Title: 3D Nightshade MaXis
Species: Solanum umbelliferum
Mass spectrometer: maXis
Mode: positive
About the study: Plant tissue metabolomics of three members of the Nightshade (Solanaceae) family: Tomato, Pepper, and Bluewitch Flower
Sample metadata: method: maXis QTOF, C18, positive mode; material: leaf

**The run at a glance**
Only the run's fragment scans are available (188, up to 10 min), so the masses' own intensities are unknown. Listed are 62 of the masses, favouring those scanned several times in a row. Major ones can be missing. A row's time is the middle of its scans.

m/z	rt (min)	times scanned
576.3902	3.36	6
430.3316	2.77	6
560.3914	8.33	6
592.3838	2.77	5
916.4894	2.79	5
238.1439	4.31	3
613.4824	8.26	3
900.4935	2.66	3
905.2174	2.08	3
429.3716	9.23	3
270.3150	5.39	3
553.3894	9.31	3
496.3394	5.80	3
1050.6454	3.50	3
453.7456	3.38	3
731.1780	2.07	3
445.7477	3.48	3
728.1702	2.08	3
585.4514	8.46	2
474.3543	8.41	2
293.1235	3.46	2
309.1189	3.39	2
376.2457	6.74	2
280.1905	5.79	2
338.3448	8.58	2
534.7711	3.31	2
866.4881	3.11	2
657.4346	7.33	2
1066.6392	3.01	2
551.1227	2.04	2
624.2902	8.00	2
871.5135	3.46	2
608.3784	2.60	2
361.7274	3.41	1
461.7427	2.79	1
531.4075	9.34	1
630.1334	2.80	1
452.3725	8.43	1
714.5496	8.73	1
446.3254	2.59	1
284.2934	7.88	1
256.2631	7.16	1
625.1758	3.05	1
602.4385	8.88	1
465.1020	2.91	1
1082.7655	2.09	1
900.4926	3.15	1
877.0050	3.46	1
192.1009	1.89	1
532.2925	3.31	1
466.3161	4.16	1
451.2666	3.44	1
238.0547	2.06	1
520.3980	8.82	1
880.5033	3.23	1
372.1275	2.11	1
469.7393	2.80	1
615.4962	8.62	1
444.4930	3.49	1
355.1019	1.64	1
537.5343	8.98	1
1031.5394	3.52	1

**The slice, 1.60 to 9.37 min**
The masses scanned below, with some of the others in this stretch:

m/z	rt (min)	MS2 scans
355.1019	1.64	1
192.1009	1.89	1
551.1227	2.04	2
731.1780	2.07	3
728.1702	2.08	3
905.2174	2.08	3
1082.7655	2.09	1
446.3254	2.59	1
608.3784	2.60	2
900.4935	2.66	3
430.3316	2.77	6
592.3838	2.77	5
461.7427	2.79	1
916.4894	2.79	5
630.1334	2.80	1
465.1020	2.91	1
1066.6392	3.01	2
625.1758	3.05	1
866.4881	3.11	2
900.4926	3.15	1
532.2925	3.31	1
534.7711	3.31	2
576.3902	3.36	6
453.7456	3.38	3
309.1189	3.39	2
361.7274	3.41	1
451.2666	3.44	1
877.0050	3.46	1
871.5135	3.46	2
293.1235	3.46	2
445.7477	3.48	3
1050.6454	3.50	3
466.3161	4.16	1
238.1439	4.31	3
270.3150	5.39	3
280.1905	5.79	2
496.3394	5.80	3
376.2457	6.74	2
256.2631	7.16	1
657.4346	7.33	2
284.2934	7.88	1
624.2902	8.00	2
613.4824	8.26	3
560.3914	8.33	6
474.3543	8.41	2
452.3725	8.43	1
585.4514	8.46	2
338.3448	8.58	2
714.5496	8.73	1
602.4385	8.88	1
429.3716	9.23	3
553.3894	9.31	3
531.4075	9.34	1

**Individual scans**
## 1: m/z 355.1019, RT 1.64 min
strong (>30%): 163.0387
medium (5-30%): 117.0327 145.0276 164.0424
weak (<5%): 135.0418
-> Level 2: Chlorogenic Acid | C16H18O9 | [M+H]+ | O=C(C=Cc1ccc(O)c(O)c1)OC1CC(O)(C(=O)O)CC(O)C1O The isomer Cryptochlorogenic acid (O=C(C=Cc1ccc(O)c(O)c1)OC1C(O)CC(O)(C(=O)O)CC1O) fits about as well. (Organic oxygen compounds / Organooxygen compounds).
Peaks: 117.0327 C8H5O+ | 145.0276 C9H5O2+ | 163.0387 C9H7O3+

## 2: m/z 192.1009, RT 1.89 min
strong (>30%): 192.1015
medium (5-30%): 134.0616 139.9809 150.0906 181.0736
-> Ion formula C11H14NO2+; adduct and structure open.
Peaks: 150.0906 C9H12NO+ | 192.1015 precursor

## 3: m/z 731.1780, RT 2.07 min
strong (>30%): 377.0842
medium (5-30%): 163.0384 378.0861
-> Ion formula C32H36NaO18+; adduct and structure open. Class: Organooxygen compounds.
Peaks: 163.0384 C9H7O3+

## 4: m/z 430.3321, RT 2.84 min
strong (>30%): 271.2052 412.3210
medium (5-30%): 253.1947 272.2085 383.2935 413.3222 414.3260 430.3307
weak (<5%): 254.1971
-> Ion formula C27H44NO3+; adduct and structure open. Class: Steroids and steroid derivatives.
Peaks: 253.1947 C19H25+ | 271.2052 C19H27O+ | 383.2935 C26H39O2+ | 412.3210 C27H42NO2+ | 430.3307 precursor

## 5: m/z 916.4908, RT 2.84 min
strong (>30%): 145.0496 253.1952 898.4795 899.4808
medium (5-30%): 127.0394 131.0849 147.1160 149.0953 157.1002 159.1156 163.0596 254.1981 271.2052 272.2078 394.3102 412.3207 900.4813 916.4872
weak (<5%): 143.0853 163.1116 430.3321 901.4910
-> Ion C45H74NO18+, likely [M+H]+ of C45H73NO18; structure open. Class: Steroids and steroid derivatives.
Candidates for C45H73NO18 [M+H]+, with the chance of each: CC1CNC2(OC3CC4C5CC=C6CC(OC7OC(CO)C(OC8OC(CO)C(O)C(O)C8OC8OC(CO)C(O)C(O)C8O)C(O)C7O)CCC6(C)C5CCC4(C)C3C2C)C(O)C1 (in silico): 11% | CC1CNC2(OC3CC4C5CC=C6CC(OC7OC(CO)C(O)C(OC8OC(CO)C(O)C(O)C8O)C7OC7OC(CO)C(O)C(O)C7O)CCC6(C)C5CCC4(C)C3C2C)C(O)C1 (in silico): 8% | none of these: 81%
Peaks: 127.0394 C6H7O3+ | 131.0849 C10H11+ | 143.0853 C11H11+ | 145.0496 C6H9O4+ | 147.1160 C11H15+ | 149.0953 C10H13O+ | 157.1002 C12H13+ | 159.1156 C12H15+ | 163.0596 C6H11O5+ | 163.1116 C11H15O+ | 253.1952 C19H25+ | 271.2052 C19H27O+ | 394.3102 C27H40NO+ | 412.3207 C27H42NO2+ | 430.3321 C27H44NO3+ | 898.4795 C45H72NO17+ | 916.4872 precursor

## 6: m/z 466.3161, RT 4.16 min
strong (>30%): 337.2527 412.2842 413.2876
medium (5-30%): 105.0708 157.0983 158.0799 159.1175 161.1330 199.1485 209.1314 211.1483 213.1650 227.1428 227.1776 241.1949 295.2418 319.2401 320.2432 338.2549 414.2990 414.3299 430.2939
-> Level 3: C26H43NO6 | [M+H]+ | glycocholic acid or isomer | CC(CCC(=O)NCC(=O)O)C1CCC2C3C(O)CC4CC(O)CCC4(C)C3CC(O)C12C Ambiguous: glycohyocholic acid (CC(CCC(=O)NCC(=O)O)C1CCC2C3C(O)C(O)C4CC(O)CCC4(C)C3CCC12C) fits too.
Peaks: 158.0799 C7H12NO3+ | 159.1175 C12H15+ | 199.1485 C15H19+ | 209.1314 C16H17+ | 211.1483 C16H19+ | 213.1650 C16H21+ | 227.1428 C16H19O+ | 227.1776 C17H23+ | 241.1949 C18H25+ | 319.2401 C24H31+ | 337.2527 C24H33O+ | 412.2842 C26H38NO3+ | 430.2939 C26H40NO4+

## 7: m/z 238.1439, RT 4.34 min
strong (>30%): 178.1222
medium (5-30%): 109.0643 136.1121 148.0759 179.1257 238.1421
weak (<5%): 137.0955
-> Ion C13H20NO3+, likely [M+H]+ of C13H19NO3; structure open.
Peaks: 109.0643 C7H9O+ | 136.1121 C9H14N+ | 137.0955 C9H13O+ | 148.0759 C9H10NO+ | 178.1222 C11H16NO+ | 238.1421 precursor

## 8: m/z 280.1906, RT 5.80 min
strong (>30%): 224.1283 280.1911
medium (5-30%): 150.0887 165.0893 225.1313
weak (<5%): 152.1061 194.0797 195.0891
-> Ion C16H26NO3+, likely [M+H]+ of C16H25NO3; structure open.
Peaks: 152.1061 C9H14NO+ | 194.0797 C10H12NO3+ | 224.1283 C12H18NO3+ | 280.1911 precursor

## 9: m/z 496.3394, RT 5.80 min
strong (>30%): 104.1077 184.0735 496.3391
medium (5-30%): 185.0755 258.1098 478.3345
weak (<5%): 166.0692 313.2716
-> Level 3: LPC 16:0 | C24H50NO7P | [M+H]+. Branching and the place of the chain on the backbone are not determined.
Peaks: 104.1077 C5H14NO+ | 184.0735 C5H15NO4P+ | 258.1098 C8H21NO6P+ | 313.2716 C19H37O3+ | 496.3391 precursor

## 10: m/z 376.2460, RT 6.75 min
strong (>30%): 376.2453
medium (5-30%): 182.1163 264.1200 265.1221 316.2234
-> Ion formula C20H35NNaO4+; adduct and structure open. This scan alone may not settle the call.
Peaks: 264.1200 C12H19NNaO4+ | 316.2234 C18H31NNaO2+ | 376.2453 precursor

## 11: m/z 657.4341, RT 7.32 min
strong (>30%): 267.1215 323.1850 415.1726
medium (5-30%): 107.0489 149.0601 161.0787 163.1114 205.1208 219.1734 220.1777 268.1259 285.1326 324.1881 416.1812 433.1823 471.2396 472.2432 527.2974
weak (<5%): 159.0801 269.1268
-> [M+H]+ of C39H60O8; best candidate, uncertain: CC(C)(C)c1cc(CCC(=O)OCC(CO)(CO)COC(=O)CCc2cc(C(C)(C)C)c(O)c(C(C)(C)C)c2)cc(C(C)(C)C)c1O. Class: Benzene and substituted derivatives.
Candidates for C39H60O8 [M+H]+, with the chance of each: CC(C)(C)c1cc(CCC(=O)OCC(CO)(CO)COC(=O)CCc2cc(C(C)(C)C)c(O)c(C(C)(C)C)c2)cc(C(C)(C)C)c1O: 65% | CC(C)(C)c1cc(CCC(=O)OCC(C)(COC(=O)CCc2cc(C(C)(C)C)c(O)c(C(C)(C)C)c2)C(O)O)cc(C(C)(C)C)c1O: 7% | none of these: 28%
Peaks: 107.0489 C7H7O+ | 149.0601 C9H9O2+ | 159.0801 C11H11O+ | 163.1114 C11H15O+ | 205.1208 C13H17O2+ | 219.1734 C15H23O+ | 267.1215 C14H19O5+ | 285.1326 C14H21O6+ | 323.1850 C18H27O5+ | 415.1726 C23H27O7+ | 433.1823 C23H29O8+ | 471.2396 C27H35O7+ | 527.2974 C31H43O7+

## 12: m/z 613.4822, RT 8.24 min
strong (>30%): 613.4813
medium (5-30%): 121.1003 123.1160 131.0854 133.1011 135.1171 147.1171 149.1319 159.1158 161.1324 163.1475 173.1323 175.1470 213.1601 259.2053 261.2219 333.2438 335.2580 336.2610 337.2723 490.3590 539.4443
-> Ion C39H65O5+, likely [M+H]+ of C39H64O5; structure open. Class: Glycerolipids.
Peaks: 121.1003 C9H13+ | 123.1160 C9H15+ | 131.0854 C10H11+ | 133.1011 C10H13+ | 135.1171 C10H15+ | 147.1171 C11H15+ | 149.1319 C11H17+ | 159.1158 C12H15+ | 161.1324 C12H17+ | 163.1475 C12H19+ | 173.1323 C13H17+ | 175.1470 C13H19+ | 259.2053 C18H27O+ | 261.2219 C18H29O+ | 333.2438 C21H33O3+ | 335.2580 C21H35O3+ | 337.2723 C21H37O3+ | 539.4443 C36H59O3+ | 613.4813 precursor

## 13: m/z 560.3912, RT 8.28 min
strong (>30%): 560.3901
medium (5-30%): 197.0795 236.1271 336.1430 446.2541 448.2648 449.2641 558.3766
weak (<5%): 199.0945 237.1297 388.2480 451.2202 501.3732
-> Ion C31H55NNaO6+, likely [M+Na]+ of C31H55NO6; structure open. This scan alone may not settle the call.
Peaks: 199.0945 C8H16NaO4+ | 336.1430 C15H23NNaO6+ | 388.2480 C21H35NNaO4+ | 446.2541 C23H37NNaO6+ | 448.2648 C23H39NNaO6+ | 560.3901 precursor

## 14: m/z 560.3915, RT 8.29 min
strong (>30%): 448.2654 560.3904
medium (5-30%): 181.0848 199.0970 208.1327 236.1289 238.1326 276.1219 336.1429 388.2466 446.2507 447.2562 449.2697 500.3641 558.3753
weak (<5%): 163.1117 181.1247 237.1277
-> Ion C31H55NNaO6+, likely [M+Na]+ of C31H55NO6; structure open. This scan alone may not settle the call.
Peaks: 163.1117 C11H15O+ | 199.0970 C10H15O4+ | 208.1327 C12H18NO2+ | 236.1289 C13H18NO3+ | 237.1277 C17H17O+ | 336.1429 C15H23NNaO6+ | 388.2466 C21H35NNaO4+ | 446.2507 C23H37NNaO6+ | 448.2654 C23H39NNaO6+ | 560.3904 precursor

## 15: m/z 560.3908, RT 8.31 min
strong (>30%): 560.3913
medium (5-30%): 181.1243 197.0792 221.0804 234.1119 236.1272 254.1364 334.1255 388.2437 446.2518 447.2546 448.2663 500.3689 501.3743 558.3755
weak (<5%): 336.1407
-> Ion C31H55NNaO6+, likely [M+Na]+ of C31H55NO6; structure open. This scan alone may not settle the call.
Peaks: 221.0804 C12H13O4+ | 234.1119 C13H16NO3+ | 334.1255 C15H21NNaO6+ | 336.1407 C15H23NNaO6+ | 388.2437 C21H35NNaO4+ | 446.2518 C23H37NNaO6+ | 448.2663 C23H39NNaO6+ | 500.3689 C29H51NNaO4+ | 560.3913 precursor

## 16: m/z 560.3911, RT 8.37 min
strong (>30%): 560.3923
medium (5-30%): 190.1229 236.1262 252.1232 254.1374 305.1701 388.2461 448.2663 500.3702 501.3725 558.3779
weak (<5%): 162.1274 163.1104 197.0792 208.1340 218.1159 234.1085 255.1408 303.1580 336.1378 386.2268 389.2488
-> Ion C31H55NNaO6+, likely [M+Na]+ of C31H55NO6; structure open.
Peaks: 162.1274 C11H16N+ | 190.1229 C12H16NO+ | 208.1340 C12H18NO2+ | 234.1085 C11H17NNaO3+ | 252.1232 C13H18NO4+ | 305.1701 C16H26NaO4+ | 386.2268 C21H33NNaO4+ | 388.2461 C21H35NNaO4+ | 448.2663 C23H39NNaO6+ | 500.3702 C29H51NNaO4+ | 560.3923 precursor

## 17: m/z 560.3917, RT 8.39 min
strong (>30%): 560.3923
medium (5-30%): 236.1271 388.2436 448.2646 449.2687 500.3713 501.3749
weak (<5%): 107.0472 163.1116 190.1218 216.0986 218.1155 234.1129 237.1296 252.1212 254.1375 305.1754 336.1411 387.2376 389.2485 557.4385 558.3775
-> Ion C31H55NNaO6+, likely [M+Na]+ of C31H55NO6; structure open.
Peaks: 107.0472 C5H8NaO+ | 163.1116 C11H15O+ | 190.1218 C12H16NO+ | 216.0986 C11H15NNaO2+ | 218.1155 C11H17NNaO2+ | 234.1129 C13H16NO3+ | 305.1754 C18H25O4+ | 336.1411 C15H23NNaO6+ | 388.2436 C21H35NNaO4+ | 448.2646 C23H39NNaO6+ | 500.3713 C29H51NNaO4+ | 560.3923 precursor

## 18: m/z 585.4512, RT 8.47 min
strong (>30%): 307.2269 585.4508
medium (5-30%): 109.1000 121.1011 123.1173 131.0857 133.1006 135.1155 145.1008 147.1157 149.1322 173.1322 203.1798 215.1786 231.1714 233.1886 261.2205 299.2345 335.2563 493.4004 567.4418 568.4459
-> Ion formula C37H61O5+; adduct and structure open. Class: Glycerolipids.
Peaks: 109.1000 C8H13+ | 121.1011 C9H13+ | 123.1173 C9H15+ | 131.0857 C10H11+ | 133.1006 C10H13+ | 135.1155 C10H15+ | 145.1008 C11H13+ | 147.1157 C11H15+ | 149.1322 C11H17+ | 173.1322 C13H17+ | 203.1798 C15H23+ | 215.1786 C16H23+ | 233.1886 C16H25O+ | 261.2205 C18H29O+ | 299.2345 C21H31O+ | 307.2269 C19H31O3+ | 335.2563 C21H35O3+ | 493.4004 C34H53O2+ | 567.4418 C37H59O4+ | 585.4508 precursor

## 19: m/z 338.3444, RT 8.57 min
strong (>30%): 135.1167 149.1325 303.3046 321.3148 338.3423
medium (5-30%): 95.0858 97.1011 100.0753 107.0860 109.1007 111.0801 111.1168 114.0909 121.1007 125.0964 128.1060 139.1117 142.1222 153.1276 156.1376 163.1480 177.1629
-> [M+H]+ of FA 22:1 amide, C22H43NO.
Peaks: 95.0858 C7H11+ | 97.1011 C7H13+ | 100.0753 C5H10NO+ | 107.0860 C8H11+ | 109.1007 C8H13+ | 111.0801 C7H11O+ | 111.1168 C8H15+ | 114.0909 C6H12NO+ | 121.1007 C9H13+ | 125.0964 C8H13O+ | 128.1060 C7H14NO+ | 135.1167 C10H15+ | 139.1117 C9H15O+ | 142.1222 C8H16NO+ | 149.1325 C11H17+ | 153.1276 C10H17O+ | 156.1376 C9H18NO+ | 163.1480 C12H19+ | 177.1629 C13H21+ | 303.3046 C22H39+ | 321.3148 C22H41O+ | 338.3423 precursor

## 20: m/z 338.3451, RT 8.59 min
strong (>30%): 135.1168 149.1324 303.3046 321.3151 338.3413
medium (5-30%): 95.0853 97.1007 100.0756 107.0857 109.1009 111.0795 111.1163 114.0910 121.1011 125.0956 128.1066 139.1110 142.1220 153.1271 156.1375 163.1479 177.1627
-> Likely the lipid FA 22:1 amide (C22H43NO, [M+H]+).
Peaks: 95.0853 C7H11+ | 97.1007 C7H13+ | 100.0756 C5H10NO+ | 107.0857 C8H11+ | 109.1009 C8H13+ | 111.0795 C7H11O+ | 111.1163 C8H15+ | 114.0910 C6H12NO+ | 121.1011 C9H13+ | 125.0956 C8H13O+ | 128.1066 C7H14NO+ | 135.1168 C10H15+ | 139.1110 C9H15O+ | 142.1220 C8H16NO+ | 149.1324 C11H17+ | 153.1271 C10H17O+ | 156.1375 C9H18NO+ | 163.1479 C12H19+ | 177.1627 C13H21+ | 303.3046 C22H39+ | 321.3151 C22H41O+ | 338.3413 precursor

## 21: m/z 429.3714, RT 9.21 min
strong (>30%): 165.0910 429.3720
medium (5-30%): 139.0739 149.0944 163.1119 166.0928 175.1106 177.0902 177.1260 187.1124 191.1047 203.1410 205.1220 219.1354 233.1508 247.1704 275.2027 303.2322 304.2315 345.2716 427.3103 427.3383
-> Ion C29H49O2+, likely [M+H]+ of C29H48O2; structure open. Class: Prenol lipids.
Candidates for C29H48O2 [M+H]+, with the chance of each: Cc1c(C)c2c(c(C)c1O)CCC(C)(C=CCC(C)CCCC(C)CCCC(C)C)O2: 29% | C=C(C)C(CCC(C)CCCC(C)C)CCC1(C)CCc2c(C)c(O)c(C)c(C)c2O1: 8% | none of these: 63%
Peaks: 163.1119 C11H15O+ | 165.0910 C10H13O2+ | 175.1106 C12H15O+ | 177.0902 C11H13O2+ | 177.1260 C12H17O+ | 187.1124 C13H15O+ | 205.1220 C13H17O2+ | 247.1704 C16H23O2+ | 275.2027 C18H27O2+ | 303.2322 C20H31O2+ | 429.3720 precursor

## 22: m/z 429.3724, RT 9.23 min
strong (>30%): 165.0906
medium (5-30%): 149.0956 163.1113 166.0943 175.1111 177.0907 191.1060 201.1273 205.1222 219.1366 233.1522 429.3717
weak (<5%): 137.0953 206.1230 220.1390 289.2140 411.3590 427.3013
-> Ion formula probably C29H49O2+. Class: Prenol lipids.
Peaks: 137.0953 C9H13O+ | 149.0956 C10H13O+ | 163.1113 C11H15O+ | 165.0906 C10H13O2+ | 175.1111 C12H15O+ | 177.0907 C11H13O2+ | 191.1060 C12H15O2+ | 201.1273 C14H17O+ | 205.1222 C13H17O2+ | 219.1366 C14H19O2+ | 233.1522 C15H21O2+ | 289.2140 C19H29O2+ | 411.3590 C29H47O+ | 429.3717 precursor

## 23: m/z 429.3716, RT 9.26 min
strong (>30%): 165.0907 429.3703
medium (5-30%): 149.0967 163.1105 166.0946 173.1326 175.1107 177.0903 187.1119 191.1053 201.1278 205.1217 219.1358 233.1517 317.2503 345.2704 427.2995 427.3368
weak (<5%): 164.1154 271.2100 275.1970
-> Ion C29H49O2+, likely [M+H]+ of C29H48O2; structure open. Class: Prenol lipids.
Peaks: 149.0967 C10H13O+ | 163.1105 C11H15O+ | 165.0907 C10H13O2+ | 173.1326 C13H17+ | 175.1107 C12H15O+ | 177.0903 C11H13O2+ | 187.1119 C13H15O+ | 191.1053 C12H15O2+ | 201.1278 C14H17O+ | 205.1217 C13H17O2+ | 233.1517 C15H21O2+ | 429.3703 precursor

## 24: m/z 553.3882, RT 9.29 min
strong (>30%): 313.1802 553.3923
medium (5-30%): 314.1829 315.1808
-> Ion C30H58NaO5S+, likely [M+Na]+ of C30H58O5S; structure open.
Candidates for C30H58O5S [M+Na]+, with the chance of each: Didodecyl 3,3'-sulphinylbispropionate, CCCCCCCCCCCCOC(=O)CC[S+]([O-])CCC(=O)OCCCCCCCCCCCC: 37% | none of these: 63%
Peaks: 313.1802 C15H30NaO3S+ | 553.3923 precursor

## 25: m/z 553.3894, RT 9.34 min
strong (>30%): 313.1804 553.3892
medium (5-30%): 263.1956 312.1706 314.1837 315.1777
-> Ion C30H58NaO5S+, likely [M+Na]+ of C30H58O5S; structure open.
Candidates for C30H58O5S [M+Na]+, with the chance of each: Didodecyl 3,3'-sulphinylbispropionate, CCCCCCCCCCCCOC(=O)CC[S+]([O-])CCC(=O)OCCCCCCCCCCCC: 37% | none of these: 63%

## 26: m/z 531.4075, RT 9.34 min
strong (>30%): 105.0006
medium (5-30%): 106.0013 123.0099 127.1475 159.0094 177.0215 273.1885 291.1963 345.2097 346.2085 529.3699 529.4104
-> Elutes with scan 24, and the two masses fit one molecule, C30H58O5S, as [M+Na]+ there and [M+H]+ here. That would make the ion C30H59O5S+.
Candidates for C30H58O5S [M+H]+, with the chance of each: Didodecyl 3,3'-sulphinylbispropionate, CCCCCCCCCCCCOC(=O)CC[S+]([O-])CCC(=O)OCCCCCCCCCCCC: 44% | CCCCCCCCCCCCOC(=O)CCSCCC(=O)OCCCCCCC(O)CCCCC: 4% | CCCCCCCCCCCCOC(=O)CCSCC(O)C(=O)OCCCCCCCCCCCC: 3% | CCCCCCCCCCCCOC(=O)CCSCCC(=O)OCCCCCCCCCCCCO (in silico): 3% | none of these: 46%
Peaks: 105.0006 C3H5O2S+ | 123.0099 C3H7O3S+ | 127.1475 C9H19+ | 177.0215 C6H9O4S+ | 273.1885 C15H29O2S+ | 345.2097 C18H33O4S+

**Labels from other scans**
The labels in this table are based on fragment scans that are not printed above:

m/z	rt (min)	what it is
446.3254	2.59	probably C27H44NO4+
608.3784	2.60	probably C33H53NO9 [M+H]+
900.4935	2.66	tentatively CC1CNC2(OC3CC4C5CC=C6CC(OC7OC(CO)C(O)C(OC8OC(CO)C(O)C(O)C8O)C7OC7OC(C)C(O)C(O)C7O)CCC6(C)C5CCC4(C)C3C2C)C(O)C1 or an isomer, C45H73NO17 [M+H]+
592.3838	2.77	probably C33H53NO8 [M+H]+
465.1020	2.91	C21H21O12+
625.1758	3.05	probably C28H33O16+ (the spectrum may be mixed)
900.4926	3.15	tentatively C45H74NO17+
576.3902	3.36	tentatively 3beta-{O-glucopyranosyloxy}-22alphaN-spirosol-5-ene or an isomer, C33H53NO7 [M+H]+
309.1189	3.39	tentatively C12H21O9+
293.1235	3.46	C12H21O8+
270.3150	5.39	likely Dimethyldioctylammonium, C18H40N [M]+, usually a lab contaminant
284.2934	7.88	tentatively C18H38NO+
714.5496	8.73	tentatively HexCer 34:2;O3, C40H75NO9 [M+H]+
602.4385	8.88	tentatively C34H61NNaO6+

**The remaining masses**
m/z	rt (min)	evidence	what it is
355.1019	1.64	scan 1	putatively Chlorogenic Acid or an isomer, C16H18O9 [M+H]+
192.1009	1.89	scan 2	C11H14NO2+
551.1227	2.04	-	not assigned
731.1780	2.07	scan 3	C32H36NaO18+
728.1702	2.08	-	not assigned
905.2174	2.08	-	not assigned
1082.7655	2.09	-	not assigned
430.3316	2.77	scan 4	C27H44NO3+
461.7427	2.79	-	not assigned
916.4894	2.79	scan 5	probably C45H73NO18 [M+H]+
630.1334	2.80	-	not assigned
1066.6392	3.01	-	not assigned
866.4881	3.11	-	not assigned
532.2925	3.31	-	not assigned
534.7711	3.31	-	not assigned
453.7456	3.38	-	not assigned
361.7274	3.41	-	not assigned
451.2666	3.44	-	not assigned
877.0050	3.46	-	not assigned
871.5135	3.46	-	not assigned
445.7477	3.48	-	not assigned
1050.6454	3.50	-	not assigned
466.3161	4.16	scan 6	tentatively glycocholic acid or an isomer, C26H43NO6 [M+H]+
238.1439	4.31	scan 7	probably C13H19NO3 [M+H]+
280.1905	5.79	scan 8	probably C16H25NO3 [M+H]+
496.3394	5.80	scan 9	LPC 16:0, C24H50NO7P [M+H]+
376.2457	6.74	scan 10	probably C20H35NNaO4+
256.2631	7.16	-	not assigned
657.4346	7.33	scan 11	tentatively CC(C)(C)c1cc(CCC(=O)OCC(CO)(CO)COC(=O)CCc2cc(C(C)(C)C)c(O)c(C(C)(C)C)c2)cc(C(C)(C)C)c1O, C39H60O8 [M+H]+, usually a lab contaminant
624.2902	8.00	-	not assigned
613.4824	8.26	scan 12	probably C39H64O5 [M+H]+
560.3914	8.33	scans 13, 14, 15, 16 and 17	probably C31H55NO6 [M+Na]+
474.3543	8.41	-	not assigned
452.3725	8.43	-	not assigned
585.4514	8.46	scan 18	C37H61O5+
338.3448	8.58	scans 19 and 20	FA 22:1 amide, C22H43NO [M+H]+, usually a lab contaminant
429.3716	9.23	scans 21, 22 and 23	probably C29H48O2 [M+H]+
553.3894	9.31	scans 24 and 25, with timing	probably [M+Na]+ of the molecule that gives 531.4075 (C30H58O5S)
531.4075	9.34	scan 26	probably C30H58O5S [M+H]+

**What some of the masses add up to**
- At 9.34 min, 2 masses probably come from one molecule, C30H58O5S: 531.4075 [M+H]+ and 553.3894 [M+Na]+.